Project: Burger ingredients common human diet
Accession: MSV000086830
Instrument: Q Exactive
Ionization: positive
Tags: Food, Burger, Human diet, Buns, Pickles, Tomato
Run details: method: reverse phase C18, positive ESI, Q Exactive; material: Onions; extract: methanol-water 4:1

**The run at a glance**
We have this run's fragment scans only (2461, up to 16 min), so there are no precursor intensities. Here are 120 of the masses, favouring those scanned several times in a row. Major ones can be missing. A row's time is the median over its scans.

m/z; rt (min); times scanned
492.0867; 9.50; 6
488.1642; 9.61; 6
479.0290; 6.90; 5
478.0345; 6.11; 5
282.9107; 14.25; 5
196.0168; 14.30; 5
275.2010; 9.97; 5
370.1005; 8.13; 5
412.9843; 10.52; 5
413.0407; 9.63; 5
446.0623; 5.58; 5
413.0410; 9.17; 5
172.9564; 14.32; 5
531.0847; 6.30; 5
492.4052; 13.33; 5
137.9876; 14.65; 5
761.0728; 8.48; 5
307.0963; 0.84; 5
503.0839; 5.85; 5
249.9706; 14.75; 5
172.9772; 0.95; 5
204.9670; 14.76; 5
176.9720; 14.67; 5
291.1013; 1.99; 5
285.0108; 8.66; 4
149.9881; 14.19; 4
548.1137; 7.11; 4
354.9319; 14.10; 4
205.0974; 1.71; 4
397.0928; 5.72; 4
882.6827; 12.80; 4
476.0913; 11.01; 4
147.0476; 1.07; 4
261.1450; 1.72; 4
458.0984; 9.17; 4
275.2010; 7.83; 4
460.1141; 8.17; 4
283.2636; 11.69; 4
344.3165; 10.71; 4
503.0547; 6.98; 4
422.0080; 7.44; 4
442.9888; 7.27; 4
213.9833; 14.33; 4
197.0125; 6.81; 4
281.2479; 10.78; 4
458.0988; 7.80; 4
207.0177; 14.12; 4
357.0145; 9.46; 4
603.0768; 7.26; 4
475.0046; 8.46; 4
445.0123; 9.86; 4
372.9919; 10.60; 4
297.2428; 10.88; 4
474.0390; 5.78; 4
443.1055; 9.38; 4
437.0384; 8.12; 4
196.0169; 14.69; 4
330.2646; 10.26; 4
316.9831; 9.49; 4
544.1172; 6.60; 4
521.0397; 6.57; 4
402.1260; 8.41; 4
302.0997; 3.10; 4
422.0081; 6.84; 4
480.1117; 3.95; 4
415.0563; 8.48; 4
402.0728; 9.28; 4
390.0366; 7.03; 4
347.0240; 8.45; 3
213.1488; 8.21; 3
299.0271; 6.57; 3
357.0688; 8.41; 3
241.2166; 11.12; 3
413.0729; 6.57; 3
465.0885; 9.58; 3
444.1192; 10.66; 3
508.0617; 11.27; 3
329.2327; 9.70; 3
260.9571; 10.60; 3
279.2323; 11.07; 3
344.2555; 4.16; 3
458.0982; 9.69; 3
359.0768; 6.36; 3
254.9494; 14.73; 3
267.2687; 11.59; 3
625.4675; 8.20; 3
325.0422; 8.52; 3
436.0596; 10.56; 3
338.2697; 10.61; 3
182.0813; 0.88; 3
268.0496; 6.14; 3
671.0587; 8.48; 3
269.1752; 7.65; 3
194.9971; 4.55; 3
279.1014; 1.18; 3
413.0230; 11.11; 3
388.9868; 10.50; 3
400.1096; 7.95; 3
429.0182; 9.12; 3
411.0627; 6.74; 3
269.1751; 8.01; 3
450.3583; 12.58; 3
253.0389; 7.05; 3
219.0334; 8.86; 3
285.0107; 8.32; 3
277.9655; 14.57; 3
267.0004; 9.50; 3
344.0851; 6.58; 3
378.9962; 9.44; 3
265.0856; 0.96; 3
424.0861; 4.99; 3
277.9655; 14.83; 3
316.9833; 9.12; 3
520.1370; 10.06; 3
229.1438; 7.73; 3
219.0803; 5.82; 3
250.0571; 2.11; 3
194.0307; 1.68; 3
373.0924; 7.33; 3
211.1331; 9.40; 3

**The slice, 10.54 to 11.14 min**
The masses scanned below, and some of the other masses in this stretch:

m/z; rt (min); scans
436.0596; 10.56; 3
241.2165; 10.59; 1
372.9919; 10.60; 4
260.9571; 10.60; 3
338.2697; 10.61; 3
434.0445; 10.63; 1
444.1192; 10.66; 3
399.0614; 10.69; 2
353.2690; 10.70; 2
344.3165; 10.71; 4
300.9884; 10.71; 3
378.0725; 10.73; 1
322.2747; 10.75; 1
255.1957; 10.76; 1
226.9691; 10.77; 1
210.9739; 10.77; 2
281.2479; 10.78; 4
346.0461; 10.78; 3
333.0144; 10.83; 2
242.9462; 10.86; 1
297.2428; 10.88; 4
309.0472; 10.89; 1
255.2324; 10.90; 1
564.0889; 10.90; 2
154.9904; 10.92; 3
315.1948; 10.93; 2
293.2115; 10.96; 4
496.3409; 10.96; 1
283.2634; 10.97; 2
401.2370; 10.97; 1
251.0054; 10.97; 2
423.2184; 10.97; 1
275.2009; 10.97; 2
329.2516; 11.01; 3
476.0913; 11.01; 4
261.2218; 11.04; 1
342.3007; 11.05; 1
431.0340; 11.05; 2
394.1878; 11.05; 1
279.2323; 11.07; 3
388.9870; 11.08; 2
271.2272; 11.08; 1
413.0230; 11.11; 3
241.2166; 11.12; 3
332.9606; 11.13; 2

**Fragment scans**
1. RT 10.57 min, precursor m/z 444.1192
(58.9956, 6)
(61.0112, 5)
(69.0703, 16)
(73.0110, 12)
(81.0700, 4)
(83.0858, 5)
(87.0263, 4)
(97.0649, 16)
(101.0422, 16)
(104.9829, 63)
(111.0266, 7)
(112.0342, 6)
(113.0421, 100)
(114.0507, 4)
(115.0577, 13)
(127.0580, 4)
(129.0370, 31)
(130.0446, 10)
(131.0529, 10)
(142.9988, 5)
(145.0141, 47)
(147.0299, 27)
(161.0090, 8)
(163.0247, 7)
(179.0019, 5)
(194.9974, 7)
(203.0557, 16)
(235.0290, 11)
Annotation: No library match. No confident formula. Low-mass fragments fit 97.0649 C6H9O+, 69.0703 C5H9+.

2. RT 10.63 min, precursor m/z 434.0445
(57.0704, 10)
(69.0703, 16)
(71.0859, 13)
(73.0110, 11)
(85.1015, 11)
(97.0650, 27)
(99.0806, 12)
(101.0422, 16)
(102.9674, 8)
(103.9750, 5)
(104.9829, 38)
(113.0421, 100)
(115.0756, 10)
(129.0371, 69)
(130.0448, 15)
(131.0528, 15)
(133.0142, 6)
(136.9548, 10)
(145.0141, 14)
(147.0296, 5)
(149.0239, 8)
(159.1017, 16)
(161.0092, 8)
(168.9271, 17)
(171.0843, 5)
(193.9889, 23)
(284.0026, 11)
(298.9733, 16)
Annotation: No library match. No confident formula. Low-mass fragments fit 159.1017 C8H15O3+, 115.0756 C6H11O2+, 99.0806 C6H11O+, 97.0650 C6H9O+, 85.1015 C6H13+, 71.0859 C5H11+, 69.0703 C5H9+, 57.0704 C4H9+.

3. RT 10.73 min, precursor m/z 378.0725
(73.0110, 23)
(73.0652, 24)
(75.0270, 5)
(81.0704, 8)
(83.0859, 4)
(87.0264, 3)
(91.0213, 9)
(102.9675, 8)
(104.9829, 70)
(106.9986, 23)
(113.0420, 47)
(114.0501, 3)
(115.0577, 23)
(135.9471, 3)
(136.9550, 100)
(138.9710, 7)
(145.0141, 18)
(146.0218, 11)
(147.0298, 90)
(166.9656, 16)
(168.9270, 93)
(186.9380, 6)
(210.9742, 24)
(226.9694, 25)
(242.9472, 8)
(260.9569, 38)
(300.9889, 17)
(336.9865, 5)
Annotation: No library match. No confident formula. Low-mass fragments fit 81.0704 C6H9+, 73.0652 C4H9O+.

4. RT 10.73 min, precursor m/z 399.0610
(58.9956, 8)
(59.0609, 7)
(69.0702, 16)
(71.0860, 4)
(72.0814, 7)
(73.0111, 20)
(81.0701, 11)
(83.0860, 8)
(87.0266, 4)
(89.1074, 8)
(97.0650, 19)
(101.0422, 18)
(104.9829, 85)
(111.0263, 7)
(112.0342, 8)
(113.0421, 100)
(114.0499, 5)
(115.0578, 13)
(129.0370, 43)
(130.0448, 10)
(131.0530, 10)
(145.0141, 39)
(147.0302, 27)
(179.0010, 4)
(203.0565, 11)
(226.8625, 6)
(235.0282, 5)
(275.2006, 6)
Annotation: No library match. No confident formula. Low-mass fragments fit 97.0650 C6H9O+, 89.1074 C4H13N2+, 83.0860 C6H11+, 81.0701 C6H9+, 72.0814 C4H10N+, 69.0702 C5H9+, 59.0609 C2H7N2+.

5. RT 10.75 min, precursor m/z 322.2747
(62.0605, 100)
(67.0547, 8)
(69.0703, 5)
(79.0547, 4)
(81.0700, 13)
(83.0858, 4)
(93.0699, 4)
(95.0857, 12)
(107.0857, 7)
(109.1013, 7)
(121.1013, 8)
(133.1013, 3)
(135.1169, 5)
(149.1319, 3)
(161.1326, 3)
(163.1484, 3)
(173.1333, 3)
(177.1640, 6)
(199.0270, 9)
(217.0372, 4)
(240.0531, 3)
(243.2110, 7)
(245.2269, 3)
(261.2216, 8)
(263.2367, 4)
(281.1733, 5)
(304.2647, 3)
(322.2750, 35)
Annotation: Ion formula C20H36NO2+; adduct and structure open.
Assigned peaks:
62.0605 C2H8NO+
67.0547 C5H7+
69.0703 C5H9+
81.0700 C6H9+
83.0858 C6H11+
93.0699 C7H9+
95.0857 C7H11+
107.0857 C8H11+
109.1013 C8H13+
121.1013 C9H13+
135.1169 C10H15+
177.1640 C13H21+
243.2110 C18H27+
261.2216 C18H29O+ (loss of C2H7NO)
263.2367 C18H31O+ (loss of C2H5NO)
322.2750 precursor

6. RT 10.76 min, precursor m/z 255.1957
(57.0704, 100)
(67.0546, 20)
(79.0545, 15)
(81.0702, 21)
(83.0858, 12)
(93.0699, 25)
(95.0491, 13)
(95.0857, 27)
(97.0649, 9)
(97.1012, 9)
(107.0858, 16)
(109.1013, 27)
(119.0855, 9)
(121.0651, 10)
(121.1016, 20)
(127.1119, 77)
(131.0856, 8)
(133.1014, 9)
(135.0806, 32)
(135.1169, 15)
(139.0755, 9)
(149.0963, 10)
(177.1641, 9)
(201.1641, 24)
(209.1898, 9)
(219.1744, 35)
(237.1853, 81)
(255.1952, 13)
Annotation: Ion formula C15H27O3+; adduct and structure open.
Assigned peaks:
57.0704 C4H9+
67.0546 C5H7+
79.0545 C6H7+
81.0702 C6H9+
83.0858 C6H11+
93.0699 C7H9+
95.0491 C6H7O+
95.0857 C7H11+
97.0649 C6H9O+
97.1012 C7H13+
107.0858 C8H11+
109.1013 C8H13+
119.0855 C9H11+
121.0651 C8H9O+
121.1016 C9H13+
127.1119 C8H15O+
131.0856 C10H11+
133.1014 C10H13+
135.0806 C9H11O+
135.1169 C10H15+
139.0755 C8H11O2+
177.1641 C13H21+ (loss of C2H6O3)
201.1641 C15H21+ (loss of 3 H2O)
209.1898 C14H25O+ (loss of CH2O2)
219.1744 C15H23O+ (loss of 2 H2O)
237.1853 C15H25O2+ (loss of H2O)
255.1952 precursor

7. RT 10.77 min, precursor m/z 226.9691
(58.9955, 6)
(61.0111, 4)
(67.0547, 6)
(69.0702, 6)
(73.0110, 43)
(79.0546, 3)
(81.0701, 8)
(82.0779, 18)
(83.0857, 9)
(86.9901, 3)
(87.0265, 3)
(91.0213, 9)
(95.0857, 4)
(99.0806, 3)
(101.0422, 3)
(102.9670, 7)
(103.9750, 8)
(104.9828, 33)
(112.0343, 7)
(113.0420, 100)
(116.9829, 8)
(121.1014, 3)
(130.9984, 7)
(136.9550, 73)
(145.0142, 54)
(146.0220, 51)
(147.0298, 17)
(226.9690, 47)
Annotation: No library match. No confident formula.

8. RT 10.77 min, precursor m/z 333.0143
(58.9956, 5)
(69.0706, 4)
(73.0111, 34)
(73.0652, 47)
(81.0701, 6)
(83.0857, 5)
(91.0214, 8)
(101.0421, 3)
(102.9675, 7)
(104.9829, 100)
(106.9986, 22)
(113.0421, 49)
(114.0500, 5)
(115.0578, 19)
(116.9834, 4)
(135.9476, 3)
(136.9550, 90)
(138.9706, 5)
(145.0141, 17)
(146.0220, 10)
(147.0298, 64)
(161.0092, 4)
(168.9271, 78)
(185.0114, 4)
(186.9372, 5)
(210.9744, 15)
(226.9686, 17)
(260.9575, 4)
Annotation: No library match. No confident formula. Low-mass fragments fit 83.0857 C6H11+, 81.0701 C6H9+, 73.0652 C4H9O+.

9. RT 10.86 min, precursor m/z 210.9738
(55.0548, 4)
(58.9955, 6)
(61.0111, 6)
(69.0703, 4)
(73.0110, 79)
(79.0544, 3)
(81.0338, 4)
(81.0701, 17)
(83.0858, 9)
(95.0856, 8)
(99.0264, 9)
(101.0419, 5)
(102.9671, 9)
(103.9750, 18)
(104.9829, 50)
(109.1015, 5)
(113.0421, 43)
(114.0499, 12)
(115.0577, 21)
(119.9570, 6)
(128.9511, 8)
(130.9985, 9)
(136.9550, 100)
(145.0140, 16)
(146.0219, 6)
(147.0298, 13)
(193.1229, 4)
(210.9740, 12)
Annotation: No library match. No confident formula.

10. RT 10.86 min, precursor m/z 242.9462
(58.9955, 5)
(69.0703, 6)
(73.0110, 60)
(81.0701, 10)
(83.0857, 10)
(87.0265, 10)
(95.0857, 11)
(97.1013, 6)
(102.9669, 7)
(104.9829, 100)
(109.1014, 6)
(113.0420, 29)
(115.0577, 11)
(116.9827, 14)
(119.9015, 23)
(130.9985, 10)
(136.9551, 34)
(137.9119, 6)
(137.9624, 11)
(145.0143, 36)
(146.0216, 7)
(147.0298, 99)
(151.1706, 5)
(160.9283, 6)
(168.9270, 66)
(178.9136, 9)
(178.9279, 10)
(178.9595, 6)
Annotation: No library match. No confident formula.

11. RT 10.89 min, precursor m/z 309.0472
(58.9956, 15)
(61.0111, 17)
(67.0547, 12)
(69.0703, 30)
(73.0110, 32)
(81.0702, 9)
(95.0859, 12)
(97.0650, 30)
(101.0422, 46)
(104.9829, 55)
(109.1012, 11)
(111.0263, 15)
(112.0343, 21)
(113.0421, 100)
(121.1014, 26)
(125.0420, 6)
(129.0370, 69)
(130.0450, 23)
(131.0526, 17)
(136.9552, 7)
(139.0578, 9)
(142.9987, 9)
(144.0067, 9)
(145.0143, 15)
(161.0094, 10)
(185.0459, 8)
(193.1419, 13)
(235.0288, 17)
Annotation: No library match. Candidate ion formulas, none certain: C11H17O6S2+ 0.26. Low-mass fragments fit 97.0650 C6H9O+, 95.0859 C7H11+, 81.0702 C6H9+, 69.0703 C5H9+, 67.0547 C5H7+.

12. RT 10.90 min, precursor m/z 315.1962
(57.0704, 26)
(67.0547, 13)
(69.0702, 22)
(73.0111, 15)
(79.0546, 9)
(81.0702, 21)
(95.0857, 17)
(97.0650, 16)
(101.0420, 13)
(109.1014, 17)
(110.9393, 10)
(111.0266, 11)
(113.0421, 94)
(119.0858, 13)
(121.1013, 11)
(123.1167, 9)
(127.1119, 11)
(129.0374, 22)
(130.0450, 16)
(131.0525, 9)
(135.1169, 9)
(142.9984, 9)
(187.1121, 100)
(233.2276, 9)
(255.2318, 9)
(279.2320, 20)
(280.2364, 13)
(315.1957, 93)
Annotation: Ion formula C20H27O3+; adduct and structure open.
Assigned peaks:
57.0704 C4H9+
67.0547 C5H7+
69.0702 C5H9+
79.0546 C6H7+
81.0702 C6H9+
95.0857 C7H11+
97.0650 C6H9O+
109.1014 C8H13+
119.0858 C9H11+
121.1013 C9H13+
123.1167 C9H15+
127.1119 C8H15O+
135.1169 C10H15+
187.1121 C13H15O+
315.1957 precursor

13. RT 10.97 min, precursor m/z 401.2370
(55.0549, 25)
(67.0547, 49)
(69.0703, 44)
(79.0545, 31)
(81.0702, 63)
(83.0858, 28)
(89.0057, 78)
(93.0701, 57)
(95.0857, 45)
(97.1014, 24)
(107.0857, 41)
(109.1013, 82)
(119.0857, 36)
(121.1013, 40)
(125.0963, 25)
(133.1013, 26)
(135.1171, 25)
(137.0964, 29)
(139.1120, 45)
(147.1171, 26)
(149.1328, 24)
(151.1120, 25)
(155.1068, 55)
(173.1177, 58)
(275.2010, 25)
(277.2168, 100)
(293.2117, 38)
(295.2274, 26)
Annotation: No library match. Candidate ion formulas, none certain: C21H37O5S+ 0.37. Low-mass fragments fit 173.1177 C9H17O3+, 155.1068 C9H15O2+, 151.1120 C10H15O+, 149.1328 C11H17+, 147.1171 C11H15+, 139.1120 C9H15O+, 137.0964 C9H13O+, 135.1171 C10H15+, 133.1013 C10H13+, 125.0963 C8H13O+, 121.1013 C9H13+, 119.0857 C9H11+, 109.1013 C8H13+, 107.0857 C8H11+, 97.1014 C7H13+, 95.0857 C7H11+, 93.0701 C7H9+, 83.0858 C6H11+, 81.0702 C6H9+, 79.0545 C6H7+, 69.0703 C5H9+, 67.0547 C5H7+, 55.0549 C4H7+.

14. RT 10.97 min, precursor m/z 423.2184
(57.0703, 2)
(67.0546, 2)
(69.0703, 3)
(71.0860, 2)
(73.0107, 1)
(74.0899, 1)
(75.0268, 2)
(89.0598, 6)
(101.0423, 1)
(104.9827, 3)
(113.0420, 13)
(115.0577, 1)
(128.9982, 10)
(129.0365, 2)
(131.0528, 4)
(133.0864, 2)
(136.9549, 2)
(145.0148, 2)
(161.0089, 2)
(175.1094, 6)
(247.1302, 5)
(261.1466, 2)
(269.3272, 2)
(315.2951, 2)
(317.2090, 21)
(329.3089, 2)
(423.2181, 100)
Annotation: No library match. No confident formula. Low-mass fragments fit 133.0864 C6H13O3+, 89.0598 C4H9O2+, 71.0860 C5H11+, 69.0703 C5H9+, 67.0546 C5H7+, 57.0703 C4H9+. Commonly read as 89.0598 (polyethylene glycol unit), though other structures fit.

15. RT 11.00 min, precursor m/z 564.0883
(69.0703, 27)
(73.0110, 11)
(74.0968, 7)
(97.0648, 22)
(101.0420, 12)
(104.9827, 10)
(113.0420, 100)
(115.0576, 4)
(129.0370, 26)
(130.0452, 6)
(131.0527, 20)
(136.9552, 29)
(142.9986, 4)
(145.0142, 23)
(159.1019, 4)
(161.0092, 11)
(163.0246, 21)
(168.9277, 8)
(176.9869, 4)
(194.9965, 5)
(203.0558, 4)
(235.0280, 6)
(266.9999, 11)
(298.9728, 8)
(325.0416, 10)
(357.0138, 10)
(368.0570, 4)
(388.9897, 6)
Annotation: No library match. No confident formula. Low-mass fragments fit 97.0648 C6H9O+, 74.0968 C4H12N+, 69.0703 C5H9+.

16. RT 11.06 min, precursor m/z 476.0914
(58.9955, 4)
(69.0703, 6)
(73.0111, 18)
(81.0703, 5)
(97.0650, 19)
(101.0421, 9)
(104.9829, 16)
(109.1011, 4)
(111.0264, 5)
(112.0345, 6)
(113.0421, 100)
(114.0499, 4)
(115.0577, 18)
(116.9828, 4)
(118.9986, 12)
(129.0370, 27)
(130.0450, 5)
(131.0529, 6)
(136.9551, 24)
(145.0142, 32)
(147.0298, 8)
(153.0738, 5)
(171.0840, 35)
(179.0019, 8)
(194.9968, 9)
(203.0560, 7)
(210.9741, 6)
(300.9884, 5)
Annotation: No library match. No confident formula. Low-mass fragments fit 97.0650 C6H9O+, 69.0703 C5H9+.

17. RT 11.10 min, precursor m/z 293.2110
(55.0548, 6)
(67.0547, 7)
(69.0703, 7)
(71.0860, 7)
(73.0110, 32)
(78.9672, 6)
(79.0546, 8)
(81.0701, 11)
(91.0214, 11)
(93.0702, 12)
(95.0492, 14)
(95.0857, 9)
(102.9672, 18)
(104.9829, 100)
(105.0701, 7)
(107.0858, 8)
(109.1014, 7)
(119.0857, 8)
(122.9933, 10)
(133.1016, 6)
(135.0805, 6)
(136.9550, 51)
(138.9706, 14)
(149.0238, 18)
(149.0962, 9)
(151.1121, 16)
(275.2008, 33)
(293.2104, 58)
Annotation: Ion formula C18H29O3+; adduct and structure open. This scan alone may not settle the call. Some main peaks are unassigned, so the spectrum may be mixed.

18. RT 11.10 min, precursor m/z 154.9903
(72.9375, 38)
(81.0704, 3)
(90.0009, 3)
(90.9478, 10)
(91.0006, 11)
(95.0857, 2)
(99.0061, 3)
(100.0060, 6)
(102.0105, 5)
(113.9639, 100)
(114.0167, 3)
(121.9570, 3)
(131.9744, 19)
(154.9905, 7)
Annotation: Probably not a sample metabolite as such: iron adduct ion, FeC4H7N2O+.

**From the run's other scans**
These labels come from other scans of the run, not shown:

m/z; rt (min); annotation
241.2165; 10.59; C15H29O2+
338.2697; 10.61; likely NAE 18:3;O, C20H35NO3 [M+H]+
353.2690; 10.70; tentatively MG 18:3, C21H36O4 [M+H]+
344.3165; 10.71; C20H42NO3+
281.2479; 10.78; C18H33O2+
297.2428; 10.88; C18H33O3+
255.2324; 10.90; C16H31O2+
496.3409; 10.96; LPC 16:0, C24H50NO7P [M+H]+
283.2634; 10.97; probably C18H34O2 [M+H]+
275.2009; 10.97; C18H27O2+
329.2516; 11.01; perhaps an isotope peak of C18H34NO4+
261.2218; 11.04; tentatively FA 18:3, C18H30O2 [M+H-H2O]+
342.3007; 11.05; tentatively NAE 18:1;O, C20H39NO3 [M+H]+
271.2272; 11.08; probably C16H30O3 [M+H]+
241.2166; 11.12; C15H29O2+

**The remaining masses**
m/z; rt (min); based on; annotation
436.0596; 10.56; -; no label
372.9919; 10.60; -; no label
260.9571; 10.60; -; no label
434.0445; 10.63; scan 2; no label
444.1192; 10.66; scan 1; no label
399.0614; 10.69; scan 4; no label
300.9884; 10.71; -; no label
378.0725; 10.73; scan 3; no label
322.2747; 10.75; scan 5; C20H36NO2+
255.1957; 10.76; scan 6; C15H27O3+
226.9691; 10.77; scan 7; no label
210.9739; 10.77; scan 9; no label
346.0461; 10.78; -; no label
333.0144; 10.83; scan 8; no label
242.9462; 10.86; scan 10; no label
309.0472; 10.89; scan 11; no label
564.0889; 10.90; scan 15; no label
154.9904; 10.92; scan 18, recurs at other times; probably an iron adduct ion (perhaps background, or a peak's tail)
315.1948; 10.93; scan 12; C20H27O3+
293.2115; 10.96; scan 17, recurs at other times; probably C18H29O3+ (the spectrum may be mixed) (perhaps background, or a peak's tail)
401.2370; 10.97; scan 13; no label
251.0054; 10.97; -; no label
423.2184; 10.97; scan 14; no label
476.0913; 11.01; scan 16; no label
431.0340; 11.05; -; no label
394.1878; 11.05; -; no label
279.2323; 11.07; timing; probably [M+H]+ of the molecule that gives 261.2218 (tentatively FA 18:3)
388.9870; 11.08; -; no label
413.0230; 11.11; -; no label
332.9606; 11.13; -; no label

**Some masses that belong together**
- At 11.04 min, 2 masses probably come from one molecule, tentatively FA 18:3 (C18H30O2): 261.2218 [M+H-H2O]+ and 279.2323 [M+H]+.